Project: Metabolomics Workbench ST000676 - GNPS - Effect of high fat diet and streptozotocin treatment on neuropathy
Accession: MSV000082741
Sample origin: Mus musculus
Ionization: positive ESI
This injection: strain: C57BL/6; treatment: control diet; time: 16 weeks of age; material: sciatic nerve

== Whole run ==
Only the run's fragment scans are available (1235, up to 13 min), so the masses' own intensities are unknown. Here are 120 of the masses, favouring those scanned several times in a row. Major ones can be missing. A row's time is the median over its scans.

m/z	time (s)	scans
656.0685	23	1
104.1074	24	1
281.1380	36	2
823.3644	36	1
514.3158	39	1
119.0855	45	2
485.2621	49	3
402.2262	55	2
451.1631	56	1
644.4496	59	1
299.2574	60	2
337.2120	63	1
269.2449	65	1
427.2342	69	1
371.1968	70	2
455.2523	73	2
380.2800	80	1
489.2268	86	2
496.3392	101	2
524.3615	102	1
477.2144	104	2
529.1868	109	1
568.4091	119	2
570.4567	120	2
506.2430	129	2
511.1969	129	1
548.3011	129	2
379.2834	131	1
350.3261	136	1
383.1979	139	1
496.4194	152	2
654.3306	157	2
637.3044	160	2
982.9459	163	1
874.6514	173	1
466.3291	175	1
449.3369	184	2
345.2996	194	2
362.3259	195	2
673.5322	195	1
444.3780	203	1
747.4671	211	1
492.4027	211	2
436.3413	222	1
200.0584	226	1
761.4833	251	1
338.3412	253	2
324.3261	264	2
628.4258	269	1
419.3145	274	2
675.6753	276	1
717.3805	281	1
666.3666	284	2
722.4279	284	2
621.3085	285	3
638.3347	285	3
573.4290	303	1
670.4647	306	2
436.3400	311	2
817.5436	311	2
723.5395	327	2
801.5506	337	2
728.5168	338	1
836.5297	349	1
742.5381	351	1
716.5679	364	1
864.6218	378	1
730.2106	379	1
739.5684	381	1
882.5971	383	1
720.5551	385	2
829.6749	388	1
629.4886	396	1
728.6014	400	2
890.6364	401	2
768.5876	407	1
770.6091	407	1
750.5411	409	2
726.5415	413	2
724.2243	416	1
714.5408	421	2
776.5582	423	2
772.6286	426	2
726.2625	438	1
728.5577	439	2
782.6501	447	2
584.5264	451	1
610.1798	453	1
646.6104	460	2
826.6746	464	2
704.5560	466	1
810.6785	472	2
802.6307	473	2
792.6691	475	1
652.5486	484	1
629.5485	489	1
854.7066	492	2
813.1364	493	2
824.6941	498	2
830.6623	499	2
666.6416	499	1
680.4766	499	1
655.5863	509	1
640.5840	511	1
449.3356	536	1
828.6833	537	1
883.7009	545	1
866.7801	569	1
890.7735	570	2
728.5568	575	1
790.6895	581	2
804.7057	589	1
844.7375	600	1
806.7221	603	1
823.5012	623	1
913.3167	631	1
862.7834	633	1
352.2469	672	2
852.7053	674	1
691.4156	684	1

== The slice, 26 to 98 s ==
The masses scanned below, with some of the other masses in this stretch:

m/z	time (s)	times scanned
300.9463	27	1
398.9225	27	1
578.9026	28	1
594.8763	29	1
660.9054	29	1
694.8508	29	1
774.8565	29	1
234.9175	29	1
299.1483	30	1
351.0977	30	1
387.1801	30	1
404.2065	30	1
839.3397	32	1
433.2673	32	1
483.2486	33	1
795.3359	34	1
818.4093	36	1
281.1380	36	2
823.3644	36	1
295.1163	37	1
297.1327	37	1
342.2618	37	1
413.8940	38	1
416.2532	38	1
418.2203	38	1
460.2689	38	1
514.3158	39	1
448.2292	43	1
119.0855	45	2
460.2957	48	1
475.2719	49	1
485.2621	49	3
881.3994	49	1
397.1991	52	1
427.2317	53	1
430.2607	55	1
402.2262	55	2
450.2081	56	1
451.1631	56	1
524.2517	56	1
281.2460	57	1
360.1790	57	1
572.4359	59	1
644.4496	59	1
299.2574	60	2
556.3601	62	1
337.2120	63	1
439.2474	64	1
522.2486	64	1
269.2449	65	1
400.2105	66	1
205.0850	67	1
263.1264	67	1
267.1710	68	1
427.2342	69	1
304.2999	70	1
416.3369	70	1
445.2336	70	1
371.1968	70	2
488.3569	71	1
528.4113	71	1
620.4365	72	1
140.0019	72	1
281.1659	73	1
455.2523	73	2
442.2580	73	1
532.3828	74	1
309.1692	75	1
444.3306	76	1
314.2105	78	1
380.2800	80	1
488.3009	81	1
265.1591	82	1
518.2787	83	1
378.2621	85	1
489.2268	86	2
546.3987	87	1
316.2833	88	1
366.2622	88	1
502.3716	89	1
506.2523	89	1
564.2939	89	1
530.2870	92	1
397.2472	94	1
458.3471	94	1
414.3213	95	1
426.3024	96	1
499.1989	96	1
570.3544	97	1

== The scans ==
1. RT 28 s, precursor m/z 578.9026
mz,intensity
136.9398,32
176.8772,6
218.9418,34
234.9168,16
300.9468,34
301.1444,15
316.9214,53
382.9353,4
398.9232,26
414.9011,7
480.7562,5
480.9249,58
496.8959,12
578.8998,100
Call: Reads as inorganic or metal-containing ion. Estimated probability 0.80.

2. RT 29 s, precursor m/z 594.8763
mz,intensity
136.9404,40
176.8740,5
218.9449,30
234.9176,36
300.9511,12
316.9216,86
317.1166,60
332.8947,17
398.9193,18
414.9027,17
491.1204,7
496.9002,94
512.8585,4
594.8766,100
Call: Reads as inorganic or metal-containing ion. Estimated probability 0.80.

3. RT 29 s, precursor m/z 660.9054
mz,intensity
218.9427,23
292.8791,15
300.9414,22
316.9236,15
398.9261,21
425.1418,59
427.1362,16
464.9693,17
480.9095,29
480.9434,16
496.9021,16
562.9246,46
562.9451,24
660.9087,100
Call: Reads as inorganic or metal-containing ion. Estimated probability 0.65.

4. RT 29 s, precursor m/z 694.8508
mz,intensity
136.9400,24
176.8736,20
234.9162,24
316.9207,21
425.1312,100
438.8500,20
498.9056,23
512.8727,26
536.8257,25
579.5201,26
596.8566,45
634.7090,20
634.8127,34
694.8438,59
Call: Reads as inorganic or metal-containing ion. Estimated probability 0.65.

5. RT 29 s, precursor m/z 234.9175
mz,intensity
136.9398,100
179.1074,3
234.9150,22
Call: Likely salt cluster ion: C2H6O6PK2+. A better scan would help confirm this. Estimated probability 0.94.

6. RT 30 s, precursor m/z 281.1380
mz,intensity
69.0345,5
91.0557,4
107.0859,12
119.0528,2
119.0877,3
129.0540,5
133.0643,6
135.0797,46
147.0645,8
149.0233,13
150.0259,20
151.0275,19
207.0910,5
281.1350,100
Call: Losses from the precursor: C6H10O4 to 135.0797. Fragments with one fitting formula: 107.0859 C8H11+.

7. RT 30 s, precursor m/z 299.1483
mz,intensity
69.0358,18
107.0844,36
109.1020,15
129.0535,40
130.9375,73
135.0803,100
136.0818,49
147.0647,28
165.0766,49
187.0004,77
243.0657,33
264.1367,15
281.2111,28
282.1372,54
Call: The ion is C15H23O6+. Another ion of the same compound would help confirm this.

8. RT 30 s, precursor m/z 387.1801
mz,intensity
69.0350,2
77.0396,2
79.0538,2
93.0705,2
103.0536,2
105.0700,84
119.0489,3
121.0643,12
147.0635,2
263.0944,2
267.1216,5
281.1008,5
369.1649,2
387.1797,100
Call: Ion C22H27O6+, likely [M+H]+ of C22H26O6; structure open. Estimated probability 0.90.
Structure candidates for C22H26O6 [M+H]+, most likely first: 0.51 Cc1ccc(C2OC3COC(c4ccc(C)cc4)OC3C(C(O)CO)O2)cc1 | 0.05 Cc1ccc(C2OCC(C3OC(c4ccc(C)cc4)OC3C(O)CO)O2)cc1 | 0.04 Cc1ccc(C2OCC(C(O)C(O)C3COC(c4ccc(C)cc4)O3)O2)cc1 | 0.40 something else
Peak assignments: 387.1797: C22H27O6+ (precursor) | 281.1008: C14H17O6+ | 267.1216: C14H19O5+ | 121.0643: C8H9O+ | 105.0700: C8H9+

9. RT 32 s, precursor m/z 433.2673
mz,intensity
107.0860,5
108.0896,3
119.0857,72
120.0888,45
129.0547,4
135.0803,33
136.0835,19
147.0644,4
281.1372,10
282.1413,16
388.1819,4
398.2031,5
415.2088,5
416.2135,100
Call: Fragments with one fitting formula: 119.0857 C9H11+, 107.0860 C8H11+.

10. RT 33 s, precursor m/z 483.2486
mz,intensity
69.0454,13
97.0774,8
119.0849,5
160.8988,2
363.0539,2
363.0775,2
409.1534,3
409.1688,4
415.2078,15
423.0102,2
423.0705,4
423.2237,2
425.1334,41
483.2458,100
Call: Fragments with one fitting formula: 119.0849 C9H11+, 69.0454 C3H5N2+.

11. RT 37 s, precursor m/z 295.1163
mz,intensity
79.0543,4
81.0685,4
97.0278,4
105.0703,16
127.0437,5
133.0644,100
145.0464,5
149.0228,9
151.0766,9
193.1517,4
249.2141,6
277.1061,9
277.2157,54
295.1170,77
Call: The ion is C15H19O6+. A better scan would help confirm this. Estimated probability 0.91.
Peak assignments: 295.1170: C15H19O6+ (precursor) | 277.1061: C15H17O5+ loss of H2O | 149.0228: C8H5O3+ | 133.0644: C9H9O+ | 105.0703: C8H9+ | 79.0543: C6H7+

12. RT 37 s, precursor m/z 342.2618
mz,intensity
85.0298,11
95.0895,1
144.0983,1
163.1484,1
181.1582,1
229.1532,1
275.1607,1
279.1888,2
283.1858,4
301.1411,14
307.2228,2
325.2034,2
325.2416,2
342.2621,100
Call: Unassigned.

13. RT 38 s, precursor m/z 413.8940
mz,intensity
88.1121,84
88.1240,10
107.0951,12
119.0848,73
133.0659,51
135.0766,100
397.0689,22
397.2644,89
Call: Fragments with one fitting formula: 119.0848 C9H11+, 88.1121 C5H14N+.

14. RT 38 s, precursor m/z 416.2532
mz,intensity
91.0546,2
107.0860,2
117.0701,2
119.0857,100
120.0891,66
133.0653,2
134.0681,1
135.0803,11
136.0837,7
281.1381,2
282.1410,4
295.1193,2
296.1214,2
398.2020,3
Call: Ranked ion formulas (unconfirmed): C23H34N3O4+ 0.44. Fragments with one fitting formula: 119.0857 C9H11+.

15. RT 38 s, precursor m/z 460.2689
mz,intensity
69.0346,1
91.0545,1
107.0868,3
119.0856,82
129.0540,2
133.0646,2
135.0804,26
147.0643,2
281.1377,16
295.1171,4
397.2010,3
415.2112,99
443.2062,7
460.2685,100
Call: Ion formula probably C26H38NO6+. Estimated probability 0.59.
Peak assignments: 460.2685: C26H38NO6+ (precursor) | 415.2112: C24H31O6+ loss of C2H7N | 281.1377: C15H21O5+ | 135.0804: C9H11O+ | 119.0856: C9H11+

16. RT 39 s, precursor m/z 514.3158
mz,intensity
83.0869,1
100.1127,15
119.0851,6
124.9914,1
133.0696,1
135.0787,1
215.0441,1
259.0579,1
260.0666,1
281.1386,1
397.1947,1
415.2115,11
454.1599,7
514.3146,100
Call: Fragments with one fitting formula: 119.0851 C9H11+, 100.1127 C6H14N+.

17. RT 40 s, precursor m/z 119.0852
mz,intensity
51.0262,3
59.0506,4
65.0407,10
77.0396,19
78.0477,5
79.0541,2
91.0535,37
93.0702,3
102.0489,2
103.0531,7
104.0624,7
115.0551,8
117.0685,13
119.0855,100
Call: Ion formula probably C9H11+. This spectrum alone may not be enough to confirm it.

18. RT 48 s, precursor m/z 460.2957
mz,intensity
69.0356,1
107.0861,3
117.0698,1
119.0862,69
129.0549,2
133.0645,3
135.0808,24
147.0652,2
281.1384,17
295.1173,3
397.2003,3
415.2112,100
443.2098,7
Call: Fragments with one fitting formula: 135.0808 C9H11O+, 119.0862 C9H11+.

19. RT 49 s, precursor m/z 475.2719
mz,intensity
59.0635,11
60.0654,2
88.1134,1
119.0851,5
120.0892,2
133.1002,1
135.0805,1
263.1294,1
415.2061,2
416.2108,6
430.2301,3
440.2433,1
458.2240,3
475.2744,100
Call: Fragments with one fitting formula: 135.0805 C9H11O+, 133.1002 C10H13+, 119.0851 C9H11+.

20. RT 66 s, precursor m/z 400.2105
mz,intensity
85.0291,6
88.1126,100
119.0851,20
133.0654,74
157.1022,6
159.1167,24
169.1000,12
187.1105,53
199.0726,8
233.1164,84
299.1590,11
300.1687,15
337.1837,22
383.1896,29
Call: The ion is C23H30NO5+. A better scan would help confirm this. Estimated probability 0.97.
Peak assignments: 233.1164: C14H17O3+ | 159.1167: C12H15+ | 133.0654: C9H9O+ | 119.0851: C9H11+ | 85.0291: C4H5O2+

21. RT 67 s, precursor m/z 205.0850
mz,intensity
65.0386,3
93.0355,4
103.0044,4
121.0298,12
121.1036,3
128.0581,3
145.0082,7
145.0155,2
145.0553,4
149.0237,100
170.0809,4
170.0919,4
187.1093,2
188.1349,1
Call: Tentatively Monobutyl phthalate, CCCCOC(=O)c1ccccc1C(=O)O (C12H14O4, [M+H-H2O]+). Estimated probability 0.53. Class: Benzene and substituted derivatives. A better scan would help confirm this.
Structure candidates for C12H14O4 [M+H-H2O]+, most likely first: 0.53 Monobutyl phthalate, CCCCOC(=O)c1ccccc1C(=O)O | 0.47 something else
Peak assignments: 149.0237: C8H5O3+ loss of C4H8

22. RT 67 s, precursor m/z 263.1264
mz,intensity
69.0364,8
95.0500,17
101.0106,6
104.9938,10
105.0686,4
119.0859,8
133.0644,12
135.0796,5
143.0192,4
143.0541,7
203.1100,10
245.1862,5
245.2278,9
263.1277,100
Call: The ion is C15H19O4+. A better scan would help confirm this.

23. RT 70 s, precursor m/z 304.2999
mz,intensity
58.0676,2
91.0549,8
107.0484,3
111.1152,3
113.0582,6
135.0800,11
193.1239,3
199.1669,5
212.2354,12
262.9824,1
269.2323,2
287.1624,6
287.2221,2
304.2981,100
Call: Ion formula probably C21H38N+.

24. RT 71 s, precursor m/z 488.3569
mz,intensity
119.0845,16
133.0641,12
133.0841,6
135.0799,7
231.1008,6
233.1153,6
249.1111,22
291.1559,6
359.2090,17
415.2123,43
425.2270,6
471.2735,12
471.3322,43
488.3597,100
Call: Ion formula probably C26H50NO7+. A better scan would help confirm this.

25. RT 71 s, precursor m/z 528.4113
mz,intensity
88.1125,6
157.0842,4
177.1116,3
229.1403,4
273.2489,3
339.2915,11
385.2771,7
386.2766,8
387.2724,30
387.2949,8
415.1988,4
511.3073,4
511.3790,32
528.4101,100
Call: Ion formula probably C26H58NO9+. A better scan would help confirm this.

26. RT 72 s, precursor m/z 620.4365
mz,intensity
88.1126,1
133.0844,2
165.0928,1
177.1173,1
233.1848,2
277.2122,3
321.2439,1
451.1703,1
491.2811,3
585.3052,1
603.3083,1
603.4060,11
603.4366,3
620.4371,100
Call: The ion is C32H62NO10+. A better scan would help confirm this.

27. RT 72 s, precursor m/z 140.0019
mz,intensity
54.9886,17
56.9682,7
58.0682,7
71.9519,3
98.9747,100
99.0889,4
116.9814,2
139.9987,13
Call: Reads as inorganic or metal-containing ion. Estimated probability 0.80.

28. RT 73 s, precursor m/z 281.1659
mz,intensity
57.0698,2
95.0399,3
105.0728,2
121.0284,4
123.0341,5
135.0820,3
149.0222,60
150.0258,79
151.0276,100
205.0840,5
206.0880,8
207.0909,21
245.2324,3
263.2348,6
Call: Ion formula probably C16H23O4+. The selected precursor is its M+2 isotope peak.

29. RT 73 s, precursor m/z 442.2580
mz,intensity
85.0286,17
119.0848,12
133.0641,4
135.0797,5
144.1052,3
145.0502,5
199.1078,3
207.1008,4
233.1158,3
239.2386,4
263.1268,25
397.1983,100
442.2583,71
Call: Ion formula probably C26H36NO5+. Another ion of the same compound would help confirm this.

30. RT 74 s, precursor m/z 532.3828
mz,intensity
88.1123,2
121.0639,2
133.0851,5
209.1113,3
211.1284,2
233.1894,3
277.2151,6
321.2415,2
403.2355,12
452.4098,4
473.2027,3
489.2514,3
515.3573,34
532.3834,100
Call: [M+NH4]+ of C28H50O8, probably CC(C)(C)CC(C)(C)c1ccc(OCCOCCOCCOCCOCCOCCOCCO)cc1. Estimated probability 0.71. Class: Benzene and substituted derivatives.
Structure candidates for C28H50O8 [M+NH4]+, most likely first: 0.71 CC(C)(C)CC(C)(C)c1ccc(OCCOCCOCCOCCOCCOCCOCCO)cc1 | 0.03 CCCCCC(C)(C)c1ccc(OCCOCCOCCOCCOCCOCCOCCO)cc1 | 0.26 something else
Peak assignments: 532.3834: C28H54NO8+ (precursor) | 515.3573: C28H51O8+ loss of NH3 | 277.2151: C18H29O2+ | 233.1894: C16H25O+ | 121.0639: C8H9O+

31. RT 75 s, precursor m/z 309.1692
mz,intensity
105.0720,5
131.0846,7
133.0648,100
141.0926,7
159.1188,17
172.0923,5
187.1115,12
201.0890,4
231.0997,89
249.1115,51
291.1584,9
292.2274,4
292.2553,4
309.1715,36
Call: Ion formula probably C17H25O5+. A better scan would help confirm this. Estimated probability 0.73.
Peak assignments: 309.1715: C17H25O5+ (precursor) | 291.1584: C17H23O4+ loss of H2O | 249.1115: C14H17O4+ loss of C3H8O | 187.1115: C13H15O+ | 133.0648: C9H9O+ | 131.0846: C10H11+

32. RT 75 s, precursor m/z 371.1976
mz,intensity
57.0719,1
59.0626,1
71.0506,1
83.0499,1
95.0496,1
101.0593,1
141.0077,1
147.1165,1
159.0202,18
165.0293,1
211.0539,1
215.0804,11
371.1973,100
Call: Reads as metal adduct ion. Estimated probability 0.51.

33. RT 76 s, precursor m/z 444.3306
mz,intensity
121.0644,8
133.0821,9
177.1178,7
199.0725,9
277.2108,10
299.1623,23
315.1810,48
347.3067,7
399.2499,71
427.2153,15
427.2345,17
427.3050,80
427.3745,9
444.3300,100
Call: The ion is C24H46NO6+. A better scan would help confirm this.

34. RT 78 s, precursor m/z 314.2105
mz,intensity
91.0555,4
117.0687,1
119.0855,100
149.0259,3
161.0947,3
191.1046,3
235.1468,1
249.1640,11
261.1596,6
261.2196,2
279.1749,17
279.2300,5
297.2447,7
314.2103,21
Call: Ion C20H28NO2+, likely [M+NH4]+ of C20H24O2; structure open. Estimated probability 0.79.
Peak assignments: 314.2103: C20H28NO2+ (precursor) | 279.1749: C20H23O+ loss of H2O + NH3 | 249.1640: C19H21+ | 119.0855: C9H11+

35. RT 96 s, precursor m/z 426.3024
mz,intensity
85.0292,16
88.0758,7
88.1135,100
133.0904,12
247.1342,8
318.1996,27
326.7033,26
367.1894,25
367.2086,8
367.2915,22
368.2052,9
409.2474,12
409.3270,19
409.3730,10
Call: Fragments with one fitting formula: 88.0758 C4H10NO+, 85.0292 C4H5O2+.

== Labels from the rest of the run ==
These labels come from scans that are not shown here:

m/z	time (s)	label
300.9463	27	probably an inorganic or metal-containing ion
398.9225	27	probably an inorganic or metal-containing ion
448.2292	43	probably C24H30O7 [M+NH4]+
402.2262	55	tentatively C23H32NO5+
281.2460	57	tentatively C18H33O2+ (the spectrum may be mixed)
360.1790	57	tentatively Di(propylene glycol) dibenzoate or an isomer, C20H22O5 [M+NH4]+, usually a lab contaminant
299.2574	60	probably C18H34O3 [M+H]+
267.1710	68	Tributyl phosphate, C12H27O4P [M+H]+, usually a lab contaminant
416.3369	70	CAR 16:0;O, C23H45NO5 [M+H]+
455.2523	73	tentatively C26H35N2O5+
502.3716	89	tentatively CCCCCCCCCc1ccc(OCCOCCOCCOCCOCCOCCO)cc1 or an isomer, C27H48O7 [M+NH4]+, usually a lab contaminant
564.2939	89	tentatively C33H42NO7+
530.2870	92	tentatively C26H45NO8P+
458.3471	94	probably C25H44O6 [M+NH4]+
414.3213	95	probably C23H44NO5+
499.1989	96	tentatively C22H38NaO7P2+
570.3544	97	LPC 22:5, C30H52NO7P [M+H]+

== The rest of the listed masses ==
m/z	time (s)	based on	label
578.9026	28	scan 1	probably an inorganic or metal-containing ion
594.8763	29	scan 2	probably an inorganic or metal-containing ion
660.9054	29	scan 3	probably an inorganic or metal-containing ion
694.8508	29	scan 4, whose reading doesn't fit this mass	not assigned
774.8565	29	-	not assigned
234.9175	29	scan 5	probably a salt cluster ion
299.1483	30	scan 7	probably C15H23O6+
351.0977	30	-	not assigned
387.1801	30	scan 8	probably C22H26O6 [M+H]+
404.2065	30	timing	probably [M+NH4]+ of the molecule that gives 387.1801 (C22H26O6)
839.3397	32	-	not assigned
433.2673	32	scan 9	not assigned
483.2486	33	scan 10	not assigned
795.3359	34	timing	probably [2M+Na]+ of the molecule that gives 387.1801 (C22H26O6)
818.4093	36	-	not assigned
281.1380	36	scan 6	not assigned
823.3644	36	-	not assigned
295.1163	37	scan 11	probably C15H19O6+
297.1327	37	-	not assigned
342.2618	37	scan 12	not assigned
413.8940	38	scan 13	not assigned
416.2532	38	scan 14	not assigned
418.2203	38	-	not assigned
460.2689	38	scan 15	tentatively C26H38NO6+
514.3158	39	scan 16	not assigned
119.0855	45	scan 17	tentatively C9H11+
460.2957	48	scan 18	not assigned
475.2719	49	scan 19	not assigned
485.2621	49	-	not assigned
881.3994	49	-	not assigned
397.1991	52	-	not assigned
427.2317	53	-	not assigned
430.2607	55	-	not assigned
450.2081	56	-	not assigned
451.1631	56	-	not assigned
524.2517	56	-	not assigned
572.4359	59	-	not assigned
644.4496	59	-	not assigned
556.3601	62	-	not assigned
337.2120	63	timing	probably [M+K]+ of the molecule that gives 299.2574 (C18H34O3)
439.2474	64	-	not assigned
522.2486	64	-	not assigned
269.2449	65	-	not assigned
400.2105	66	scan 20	probably C23H30NO5+
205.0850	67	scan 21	tentatively Monobutyl phthalate, C12H14O4 [M+H-H2O]+, usually a lab contaminant
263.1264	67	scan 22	probably C15H19O4+
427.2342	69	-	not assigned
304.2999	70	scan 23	tentatively C21H38N+
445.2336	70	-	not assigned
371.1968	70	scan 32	probably a metal adduct ion
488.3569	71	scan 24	tentatively C26H50NO7+
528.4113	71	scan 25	tentatively C26H58NO9+
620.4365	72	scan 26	probably C32H62NO10+
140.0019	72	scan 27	probably an inorganic or metal-containing ion
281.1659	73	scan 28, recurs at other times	perhaps an isotope peak of C16H23O4+ (perhaps background, or a peak's tail)
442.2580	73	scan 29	tentatively C26H36NO5+
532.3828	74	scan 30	likely CC(C)(C)CC(C)(C)c1ccc(OCCOCCOCCOCCOCCOCCOCCO)cc1, C28H50O8 [M+NH4]+, usually a lab contaminant
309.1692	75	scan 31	tentatively C17H25O5+
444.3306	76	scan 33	probably C24H46NO6+
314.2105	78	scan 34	probably C20H24O2 [M+NH4]+
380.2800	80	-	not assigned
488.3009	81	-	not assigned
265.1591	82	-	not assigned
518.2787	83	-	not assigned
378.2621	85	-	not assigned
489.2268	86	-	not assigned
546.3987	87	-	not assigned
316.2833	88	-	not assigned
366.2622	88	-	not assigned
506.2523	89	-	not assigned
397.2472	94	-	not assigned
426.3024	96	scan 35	not assigned

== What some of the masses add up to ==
- At 30 s, 3 masses probably come from one molecule, C22H26O6: 387.1801 [M+H]+, 404.2065 [M+NH4]+ and 795.3359 [2M+Na]+.
- At 60 s, 2 masses probably come from one molecule, C18H34O3: 299.2574 [M+H]+ and 337.2120 [M+K]+.